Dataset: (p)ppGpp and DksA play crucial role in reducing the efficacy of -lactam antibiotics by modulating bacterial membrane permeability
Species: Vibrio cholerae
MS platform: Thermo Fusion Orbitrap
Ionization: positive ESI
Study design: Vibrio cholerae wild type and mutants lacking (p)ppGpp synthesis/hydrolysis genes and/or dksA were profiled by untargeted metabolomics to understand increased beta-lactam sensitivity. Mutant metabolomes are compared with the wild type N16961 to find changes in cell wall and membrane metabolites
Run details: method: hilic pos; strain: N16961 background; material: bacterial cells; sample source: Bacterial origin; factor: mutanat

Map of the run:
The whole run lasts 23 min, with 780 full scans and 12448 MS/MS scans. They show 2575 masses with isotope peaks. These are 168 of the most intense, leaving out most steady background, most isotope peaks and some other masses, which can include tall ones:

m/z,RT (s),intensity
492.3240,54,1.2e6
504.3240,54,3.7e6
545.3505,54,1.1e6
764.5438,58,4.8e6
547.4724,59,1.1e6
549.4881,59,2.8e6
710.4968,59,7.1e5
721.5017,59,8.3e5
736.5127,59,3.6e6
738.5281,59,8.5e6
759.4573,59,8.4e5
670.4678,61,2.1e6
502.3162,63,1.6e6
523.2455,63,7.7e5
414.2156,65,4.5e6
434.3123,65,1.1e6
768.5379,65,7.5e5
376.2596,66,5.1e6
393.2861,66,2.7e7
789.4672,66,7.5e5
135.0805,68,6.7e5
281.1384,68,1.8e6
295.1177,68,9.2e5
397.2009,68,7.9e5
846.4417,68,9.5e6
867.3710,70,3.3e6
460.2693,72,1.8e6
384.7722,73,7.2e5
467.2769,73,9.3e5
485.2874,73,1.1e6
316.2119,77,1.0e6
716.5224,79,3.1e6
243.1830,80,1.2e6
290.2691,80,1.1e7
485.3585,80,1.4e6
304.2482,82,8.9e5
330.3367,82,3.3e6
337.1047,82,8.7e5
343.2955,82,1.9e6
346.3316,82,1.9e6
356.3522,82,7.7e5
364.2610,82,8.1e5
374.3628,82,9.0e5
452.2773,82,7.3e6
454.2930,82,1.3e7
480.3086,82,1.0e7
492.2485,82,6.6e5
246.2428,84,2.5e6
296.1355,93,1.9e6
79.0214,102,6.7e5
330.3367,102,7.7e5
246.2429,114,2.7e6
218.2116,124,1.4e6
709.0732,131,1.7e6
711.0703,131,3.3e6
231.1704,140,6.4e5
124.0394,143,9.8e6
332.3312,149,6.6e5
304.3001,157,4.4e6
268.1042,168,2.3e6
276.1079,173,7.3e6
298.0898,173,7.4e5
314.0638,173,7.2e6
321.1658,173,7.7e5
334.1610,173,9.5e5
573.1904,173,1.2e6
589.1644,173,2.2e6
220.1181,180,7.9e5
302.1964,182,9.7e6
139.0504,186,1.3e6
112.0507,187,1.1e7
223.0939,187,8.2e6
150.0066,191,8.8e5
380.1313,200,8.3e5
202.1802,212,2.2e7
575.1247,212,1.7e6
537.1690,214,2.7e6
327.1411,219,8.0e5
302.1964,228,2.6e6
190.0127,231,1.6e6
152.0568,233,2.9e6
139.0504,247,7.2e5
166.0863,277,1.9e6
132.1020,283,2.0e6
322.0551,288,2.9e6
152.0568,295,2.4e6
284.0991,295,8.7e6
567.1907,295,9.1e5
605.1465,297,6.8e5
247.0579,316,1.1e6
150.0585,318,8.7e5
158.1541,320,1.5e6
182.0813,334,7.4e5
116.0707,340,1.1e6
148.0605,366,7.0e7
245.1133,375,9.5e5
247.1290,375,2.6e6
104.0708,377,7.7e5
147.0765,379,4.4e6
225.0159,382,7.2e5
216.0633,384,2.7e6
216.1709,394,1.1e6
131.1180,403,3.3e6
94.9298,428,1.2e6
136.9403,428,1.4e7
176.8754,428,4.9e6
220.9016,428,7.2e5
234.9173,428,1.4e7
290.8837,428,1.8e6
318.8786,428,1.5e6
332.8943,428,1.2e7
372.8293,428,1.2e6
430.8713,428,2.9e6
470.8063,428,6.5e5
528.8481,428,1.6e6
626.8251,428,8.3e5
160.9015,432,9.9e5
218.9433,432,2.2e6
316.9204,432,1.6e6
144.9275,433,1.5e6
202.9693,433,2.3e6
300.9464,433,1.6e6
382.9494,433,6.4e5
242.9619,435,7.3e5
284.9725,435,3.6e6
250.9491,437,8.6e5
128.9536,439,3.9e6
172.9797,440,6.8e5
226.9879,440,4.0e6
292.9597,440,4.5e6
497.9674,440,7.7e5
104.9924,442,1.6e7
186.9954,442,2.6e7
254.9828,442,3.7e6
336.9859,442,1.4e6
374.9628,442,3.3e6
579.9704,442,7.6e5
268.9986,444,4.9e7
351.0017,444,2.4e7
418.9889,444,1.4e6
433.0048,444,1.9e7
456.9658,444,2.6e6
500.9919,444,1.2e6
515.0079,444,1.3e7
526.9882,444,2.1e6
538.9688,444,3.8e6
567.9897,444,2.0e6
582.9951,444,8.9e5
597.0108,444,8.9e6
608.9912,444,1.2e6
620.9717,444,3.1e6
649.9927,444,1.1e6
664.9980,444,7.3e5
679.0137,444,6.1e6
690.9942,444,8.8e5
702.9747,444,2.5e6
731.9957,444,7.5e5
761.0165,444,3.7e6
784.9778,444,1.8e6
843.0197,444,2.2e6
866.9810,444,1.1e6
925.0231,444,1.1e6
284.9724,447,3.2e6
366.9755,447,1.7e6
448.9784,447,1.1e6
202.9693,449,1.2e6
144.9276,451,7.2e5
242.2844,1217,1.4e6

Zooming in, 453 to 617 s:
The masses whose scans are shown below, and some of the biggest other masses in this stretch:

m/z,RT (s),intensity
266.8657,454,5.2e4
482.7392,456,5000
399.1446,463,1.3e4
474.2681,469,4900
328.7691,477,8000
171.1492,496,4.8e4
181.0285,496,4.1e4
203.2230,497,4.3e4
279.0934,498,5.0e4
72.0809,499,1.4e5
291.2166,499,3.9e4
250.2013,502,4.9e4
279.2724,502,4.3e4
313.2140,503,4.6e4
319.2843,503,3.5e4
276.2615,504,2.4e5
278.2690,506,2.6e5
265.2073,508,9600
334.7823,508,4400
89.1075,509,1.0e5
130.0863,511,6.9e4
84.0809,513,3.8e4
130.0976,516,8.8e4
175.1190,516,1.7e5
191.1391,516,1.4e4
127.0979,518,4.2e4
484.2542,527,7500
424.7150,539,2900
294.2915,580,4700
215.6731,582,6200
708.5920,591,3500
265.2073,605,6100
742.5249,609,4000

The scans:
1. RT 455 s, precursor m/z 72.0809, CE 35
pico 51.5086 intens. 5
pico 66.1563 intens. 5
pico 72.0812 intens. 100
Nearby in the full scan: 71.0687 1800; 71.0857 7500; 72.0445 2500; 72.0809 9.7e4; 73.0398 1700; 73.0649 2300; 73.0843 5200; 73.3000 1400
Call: Composition C4H10N+; not identified further. A better scan would help confirm this.

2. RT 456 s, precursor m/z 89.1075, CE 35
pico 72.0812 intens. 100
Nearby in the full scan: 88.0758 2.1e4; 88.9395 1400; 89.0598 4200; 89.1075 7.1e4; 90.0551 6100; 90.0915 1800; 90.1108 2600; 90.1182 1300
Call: Likely formula C4H12N2 ([M+H]+, ion C4H13N2+). Class: Organonitrogen compounds. A better scan would help confirm this.
Structure candidates for C4H12N2 [M+H]+, most likely first:
  0.33 Putrescine, NCCCCN
  0.04 1,1-Dimethylethylenediamine, CN(C)CCN
  0.04 N-Ethylethylenediamine, CCNCCN
  0.59 other
Fragment ions:
  72.0812 C4H10N+ (loss of NH3)

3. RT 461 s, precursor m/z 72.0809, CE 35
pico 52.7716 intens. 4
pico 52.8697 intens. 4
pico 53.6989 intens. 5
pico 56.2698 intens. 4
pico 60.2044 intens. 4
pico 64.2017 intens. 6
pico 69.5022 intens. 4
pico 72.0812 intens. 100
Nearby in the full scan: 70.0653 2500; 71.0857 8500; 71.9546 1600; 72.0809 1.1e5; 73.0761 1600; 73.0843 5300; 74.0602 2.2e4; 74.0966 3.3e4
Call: Composition C4H10N+; not identified further. A better scan would help confirm this.

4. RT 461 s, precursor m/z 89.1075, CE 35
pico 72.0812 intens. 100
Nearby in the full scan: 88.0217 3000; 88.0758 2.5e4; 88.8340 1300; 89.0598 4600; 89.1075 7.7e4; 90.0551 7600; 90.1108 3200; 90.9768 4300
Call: Likely formula C4H12N2 ([M+H]+, ion C4H13N2+). Class: Organonitrogen compounds.
Fragment ions:
  72.0812 C4H10N+ (loss of NH3)

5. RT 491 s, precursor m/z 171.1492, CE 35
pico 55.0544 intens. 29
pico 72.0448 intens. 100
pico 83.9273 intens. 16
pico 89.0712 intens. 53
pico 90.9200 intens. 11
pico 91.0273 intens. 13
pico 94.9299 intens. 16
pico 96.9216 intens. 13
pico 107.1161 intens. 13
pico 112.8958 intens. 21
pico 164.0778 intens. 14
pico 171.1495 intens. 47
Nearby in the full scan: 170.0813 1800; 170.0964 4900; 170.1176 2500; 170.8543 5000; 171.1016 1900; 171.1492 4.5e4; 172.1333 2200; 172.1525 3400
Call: Likely formula C9H18N2O ([M+H]+, ion C9H19N2O+). A better scan would help confirm this.
Structure candidates for C9H18N2O [M+H]+, most likely first:
  0.35 3-Cyclohexyl-1,1-dimethylurea, CN(C)C(=O)NC1CCCCC1
  0.65 other
Fragment ions:
  171.1495 C9H19N2O+ precursor
  89.0712 C3H9N2O+ (loss of C6H10)
  72.0448 C3H6NO+ (loss of C6H13N)
  55.0544 C4H7+

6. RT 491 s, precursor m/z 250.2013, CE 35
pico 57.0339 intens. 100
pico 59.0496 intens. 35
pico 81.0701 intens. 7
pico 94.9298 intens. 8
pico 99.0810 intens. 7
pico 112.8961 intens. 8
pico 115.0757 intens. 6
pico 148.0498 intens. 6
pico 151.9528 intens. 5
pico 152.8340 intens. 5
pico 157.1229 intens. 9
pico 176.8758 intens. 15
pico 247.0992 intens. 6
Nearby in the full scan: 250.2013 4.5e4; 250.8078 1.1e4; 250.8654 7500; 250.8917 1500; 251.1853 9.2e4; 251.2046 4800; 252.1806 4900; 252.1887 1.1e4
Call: Tentative composition C12H28NO4+.
Structure candidates for C12H24O4 [M+NH4]+, most likely first:
  0.31 C=CCOCC(C)OCC(C)OCC(C)O
  0.05 2-[2-(2-prop-2-enoxypropoxy)propoxy]propan-1-ol, C=CCOC(C)COC(C)COC(C)CO
  0.64 other
Fragment ions:
  157.1229 C9H17O2+
  115.0757 C6H11O2+
  99.0810 C6H11O+
  81.0701 C6H9+
  59.0496 C3H7O+
  57.0339 C3H5O+

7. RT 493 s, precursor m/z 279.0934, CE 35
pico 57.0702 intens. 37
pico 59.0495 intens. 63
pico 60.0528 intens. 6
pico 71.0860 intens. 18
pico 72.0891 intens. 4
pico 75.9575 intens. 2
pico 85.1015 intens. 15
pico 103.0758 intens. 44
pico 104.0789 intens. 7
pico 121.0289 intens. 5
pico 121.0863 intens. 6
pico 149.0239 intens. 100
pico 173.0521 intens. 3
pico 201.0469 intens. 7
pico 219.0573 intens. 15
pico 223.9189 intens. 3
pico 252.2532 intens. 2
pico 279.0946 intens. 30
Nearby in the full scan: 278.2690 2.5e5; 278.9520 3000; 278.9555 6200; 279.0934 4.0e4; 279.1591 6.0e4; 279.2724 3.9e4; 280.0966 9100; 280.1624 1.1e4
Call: Tentative composition C18H16OP+. The spectrum may be mixed.

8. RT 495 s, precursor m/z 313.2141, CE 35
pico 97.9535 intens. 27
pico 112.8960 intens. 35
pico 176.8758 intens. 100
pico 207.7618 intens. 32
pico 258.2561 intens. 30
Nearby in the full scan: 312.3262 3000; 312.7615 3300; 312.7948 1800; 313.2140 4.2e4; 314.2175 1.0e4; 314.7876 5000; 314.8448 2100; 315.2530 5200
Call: Composition C16H34KO3+; not identified further. Another ion of the same compound would help confirm this. Some main peaks are unassigned, so the spectrum may be mixed.

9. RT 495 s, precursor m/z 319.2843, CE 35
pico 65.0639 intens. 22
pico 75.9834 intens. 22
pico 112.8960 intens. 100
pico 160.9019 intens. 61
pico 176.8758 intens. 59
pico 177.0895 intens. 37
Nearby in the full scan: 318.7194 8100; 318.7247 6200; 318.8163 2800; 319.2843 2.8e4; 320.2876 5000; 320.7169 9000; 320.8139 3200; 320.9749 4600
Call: Tentative composition C18H39O4+. Another ion of the same compound would help confirm this. Some main peaks are unassigned, so the spectrum may be mixed.

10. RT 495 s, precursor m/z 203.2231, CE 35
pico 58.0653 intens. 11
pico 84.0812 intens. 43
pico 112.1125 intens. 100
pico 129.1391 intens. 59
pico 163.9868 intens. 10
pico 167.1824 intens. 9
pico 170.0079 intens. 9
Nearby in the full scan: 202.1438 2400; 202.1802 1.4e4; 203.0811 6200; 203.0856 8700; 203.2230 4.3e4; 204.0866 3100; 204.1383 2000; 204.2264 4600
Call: Best structure, with high confidence: Spermine, NCCCNCCCCNCCCN (C10H26N4, [M+H]+). Class: Organonitrogen compounds.
Structure candidates for C10H26N4 [M+H]+, most likely first:
  0.91 Spermine, NCCCNCCCCNCCCN
  0.09 other
Fragment ions:
  129.1391 C7H17N2+ from *CCCCNCCCN
  84.0812 C5H10N+
  58.0653 C3H8N+

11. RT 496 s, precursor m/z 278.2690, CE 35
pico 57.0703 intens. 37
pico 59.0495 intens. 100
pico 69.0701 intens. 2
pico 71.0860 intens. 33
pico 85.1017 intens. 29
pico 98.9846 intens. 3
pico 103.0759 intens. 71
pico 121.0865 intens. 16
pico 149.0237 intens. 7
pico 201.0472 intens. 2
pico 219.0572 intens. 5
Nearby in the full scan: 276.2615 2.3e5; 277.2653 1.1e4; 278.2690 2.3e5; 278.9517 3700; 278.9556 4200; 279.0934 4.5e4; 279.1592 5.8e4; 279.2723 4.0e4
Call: [M+NH4]+ of C15H32O3; a weak lead is 1-[2-(2-methoxyethoxy)ethoxy]decane, CCCCCCCCCCOCCOCCOC or something close to it. Class: Organooxygen compounds.
Fragment ions:
  121.0865 C5H13O3+
  103.0759 C5H11O2+
  85.1017 C6H13+
  71.0860 C5H11+
  59.0495 C3H7O+
  57.0703 C4H9+

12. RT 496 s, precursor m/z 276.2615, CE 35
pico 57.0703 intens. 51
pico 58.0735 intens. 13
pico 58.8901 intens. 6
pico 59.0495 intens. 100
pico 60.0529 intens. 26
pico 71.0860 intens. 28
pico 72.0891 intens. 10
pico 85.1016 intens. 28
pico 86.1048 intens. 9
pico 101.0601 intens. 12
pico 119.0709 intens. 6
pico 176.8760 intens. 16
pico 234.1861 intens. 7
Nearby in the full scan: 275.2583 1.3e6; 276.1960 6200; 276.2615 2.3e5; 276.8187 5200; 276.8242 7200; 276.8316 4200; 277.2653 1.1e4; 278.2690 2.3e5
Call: Likely formula C16H34O3 ([M+H]+, ion C16H35O3+). What was isolated is the M+1 isotope of that ion.

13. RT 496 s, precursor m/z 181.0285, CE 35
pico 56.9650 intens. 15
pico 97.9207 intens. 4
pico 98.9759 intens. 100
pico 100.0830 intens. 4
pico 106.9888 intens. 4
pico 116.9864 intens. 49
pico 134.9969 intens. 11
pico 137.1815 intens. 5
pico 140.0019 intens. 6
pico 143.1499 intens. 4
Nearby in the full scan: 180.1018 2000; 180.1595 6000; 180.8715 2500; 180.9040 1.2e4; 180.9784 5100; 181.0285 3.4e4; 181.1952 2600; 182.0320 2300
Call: Likely inorganic or metal-containing ion.

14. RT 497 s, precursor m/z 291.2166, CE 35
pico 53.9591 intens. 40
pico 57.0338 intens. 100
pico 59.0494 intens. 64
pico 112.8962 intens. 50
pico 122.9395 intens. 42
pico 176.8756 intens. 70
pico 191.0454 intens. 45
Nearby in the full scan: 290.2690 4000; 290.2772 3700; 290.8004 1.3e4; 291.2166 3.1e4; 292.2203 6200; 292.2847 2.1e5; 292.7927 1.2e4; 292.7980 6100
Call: Tentative composition C15H31O5+. Some main peaks are unassigned, so the spectrum may be mixed.

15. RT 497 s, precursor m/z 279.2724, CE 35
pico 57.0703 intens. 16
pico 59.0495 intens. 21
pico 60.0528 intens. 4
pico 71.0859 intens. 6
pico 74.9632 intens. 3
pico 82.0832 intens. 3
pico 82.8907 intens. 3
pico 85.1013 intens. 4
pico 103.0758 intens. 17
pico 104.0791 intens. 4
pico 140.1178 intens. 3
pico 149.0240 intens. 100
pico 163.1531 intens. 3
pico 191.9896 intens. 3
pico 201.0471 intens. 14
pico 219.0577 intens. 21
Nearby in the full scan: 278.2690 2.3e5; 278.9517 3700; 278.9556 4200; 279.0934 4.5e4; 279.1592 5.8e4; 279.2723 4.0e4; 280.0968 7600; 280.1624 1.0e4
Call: Composition C15H36NO3+; not identified further. What was isolated is the M+1 isotope of that ion. The spectrum may be mixed.

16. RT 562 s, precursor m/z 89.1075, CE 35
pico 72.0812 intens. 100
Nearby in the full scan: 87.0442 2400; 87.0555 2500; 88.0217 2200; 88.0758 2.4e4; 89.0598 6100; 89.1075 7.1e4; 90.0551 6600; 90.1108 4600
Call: Likely formula C4H12N2 ([M+H]+, ion C4H13N2+). Class: Organonitrogen compounds. A better scan would help confirm this.
Structure candidates for C4H12N2 [M+H]+, most likely first:
  0.14 Putrescine, NCCCCN
  0.05 1,1-Dimethylethylenediamine, CN(C)CCN
  0.04 N-Ethylethylenediamine, CCNCCN
  0.03 3-aminopropyl(methanidyl)azanium, [CH2-][NH2+]CCCN
  0.74 other
Fragment ions:
  72.0812 C4H10N+ (loss of NH3)

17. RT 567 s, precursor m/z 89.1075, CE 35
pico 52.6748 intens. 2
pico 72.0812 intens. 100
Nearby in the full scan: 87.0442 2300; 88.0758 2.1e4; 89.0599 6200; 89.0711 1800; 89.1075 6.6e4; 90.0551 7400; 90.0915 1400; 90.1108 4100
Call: Likely formula C4H12N2 ([M+H]+, ion C4H13N2+). Class: Organonitrogen compounds. A better scan would help confirm this.
Structure candidates for C4H12N2 [M+H]+, most likely first:
  0.33 Putrescine, NCCCCN
  0.05 1,1-Dimethylethylenediamine, CN(C)CCN
  0.62 other
Fragment ions:
  72.0812 C4H10N+ (loss of NH3)

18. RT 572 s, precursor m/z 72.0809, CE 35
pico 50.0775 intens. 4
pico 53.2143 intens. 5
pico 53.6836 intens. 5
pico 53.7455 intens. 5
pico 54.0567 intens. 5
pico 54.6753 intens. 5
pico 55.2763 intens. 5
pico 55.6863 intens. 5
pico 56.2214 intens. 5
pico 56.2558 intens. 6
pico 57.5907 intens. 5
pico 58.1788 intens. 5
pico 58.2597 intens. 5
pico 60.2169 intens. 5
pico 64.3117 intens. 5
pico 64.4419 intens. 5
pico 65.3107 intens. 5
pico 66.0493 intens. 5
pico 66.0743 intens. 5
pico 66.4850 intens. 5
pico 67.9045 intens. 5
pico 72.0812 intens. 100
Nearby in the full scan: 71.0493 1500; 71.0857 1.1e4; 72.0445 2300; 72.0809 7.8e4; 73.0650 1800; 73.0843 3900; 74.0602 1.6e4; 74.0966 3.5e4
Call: Tentative composition C4H10N+.

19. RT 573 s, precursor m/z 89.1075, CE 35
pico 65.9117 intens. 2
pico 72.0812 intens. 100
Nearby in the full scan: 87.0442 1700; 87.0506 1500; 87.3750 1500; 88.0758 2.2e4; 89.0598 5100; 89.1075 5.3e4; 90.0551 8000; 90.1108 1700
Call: Likely formula C4H12N2 ([M+H]+, ion C4H13N2+). Class: Organonitrogen compounds. A better scan would help confirm this.
Fragment ions:
  72.0812 C4H10N+ (loss of NH3)

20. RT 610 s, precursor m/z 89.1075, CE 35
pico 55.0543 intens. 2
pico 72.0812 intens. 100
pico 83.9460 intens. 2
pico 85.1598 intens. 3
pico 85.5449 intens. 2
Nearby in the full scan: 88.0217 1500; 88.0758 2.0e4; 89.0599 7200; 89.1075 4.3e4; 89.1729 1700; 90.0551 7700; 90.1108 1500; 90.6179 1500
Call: Likely formula C4H12N2 ([M+H]+, ion C4H13N2+). Class: Organonitrogen compounds.
Structure candidates for C4H12N2 [M+H]+, most likely first:
  0.36 Putrescine, NCCCCN
  0.04 1,1-Dimethylethylenediamine, CN(C)CCN
  0.04 N-Ethylethylenediamine, CCNCCN
  0.56 other
Fragment ions:
  72.0812 C4H10N+ (loss of NH3)

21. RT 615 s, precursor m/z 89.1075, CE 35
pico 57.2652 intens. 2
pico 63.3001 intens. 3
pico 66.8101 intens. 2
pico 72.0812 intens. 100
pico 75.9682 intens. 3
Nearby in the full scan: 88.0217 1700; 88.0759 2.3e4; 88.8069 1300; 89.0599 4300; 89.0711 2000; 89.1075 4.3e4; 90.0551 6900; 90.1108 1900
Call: Likely formula C4H12N2 ([M+H]+, ion C4H13N2+). Class: Organonitrogen compounds. A better scan would help confirm this.
Structure candidates for C4H12N2 [M+H]+, most likely first:
  0.33 Putrescine, NCCCCN
  0.05 1,1-Dimethylethylenediamine, CN(C)CCN
  0.04 N-Ethylethylenediamine, CCNCCN
  0.58 other
Fragment ions:
  72.0812 C4H10N+ (loss of NH3)

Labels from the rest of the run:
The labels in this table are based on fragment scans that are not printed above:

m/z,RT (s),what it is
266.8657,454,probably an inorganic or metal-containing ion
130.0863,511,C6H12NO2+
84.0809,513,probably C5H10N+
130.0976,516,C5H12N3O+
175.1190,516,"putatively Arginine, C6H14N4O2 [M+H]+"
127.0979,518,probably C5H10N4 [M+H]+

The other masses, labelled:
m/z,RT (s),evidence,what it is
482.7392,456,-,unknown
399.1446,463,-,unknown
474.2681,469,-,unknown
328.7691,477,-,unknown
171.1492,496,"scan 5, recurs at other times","probably C9H18N2O [M+H]+ (perhaps background, or a peak's tail)"
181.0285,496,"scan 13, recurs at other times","probably an inorganic or metal-containing ion (perhaps background, or a peak's tail)"
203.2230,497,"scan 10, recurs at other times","Spermine, C10H26N4 [M+H]+ (perhaps background, or a peak's tail)"
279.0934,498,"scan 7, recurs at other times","tentatively C18H16OP+ (the spectrum may be mixed) (perhaps background, or a peak's tail)"
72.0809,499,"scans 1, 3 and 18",probably C4H10N+
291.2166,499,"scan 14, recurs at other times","tentatively C15H31O5+ (the spectrum may be mixed) (perhaps background, or a peak's tail)"
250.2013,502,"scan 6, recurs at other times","tentatively C12H28NO4+ (perhaps background, or a peak's tail)"
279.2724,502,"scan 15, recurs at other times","perhaps an isotope peak of C15H36NO3+ (perhaps background, or a peak's tail)"
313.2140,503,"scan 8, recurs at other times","probably C16H34KO3+ (the spectrum may be mixed) (perhaps background, or a peak's tail)"
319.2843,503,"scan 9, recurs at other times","tentatively C18H39O4+ (the spectrum may be mixed) (perhaps background, or a peak's tail)"
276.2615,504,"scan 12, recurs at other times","perhaps an isotope peak of C16H35O3+ (perhaps background, or a peak's tail)"
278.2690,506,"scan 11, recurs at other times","tentatively 1-[2-(2-methoxyethoxy)ethoxy]decane or an isomer, C15H32O3 [M+NH4]+, usually a lab contaminant (perhaps background, or a peak's tail)"
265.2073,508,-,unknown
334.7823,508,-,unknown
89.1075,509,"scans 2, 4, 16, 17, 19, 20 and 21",probably C4H12N2 [M+H]+
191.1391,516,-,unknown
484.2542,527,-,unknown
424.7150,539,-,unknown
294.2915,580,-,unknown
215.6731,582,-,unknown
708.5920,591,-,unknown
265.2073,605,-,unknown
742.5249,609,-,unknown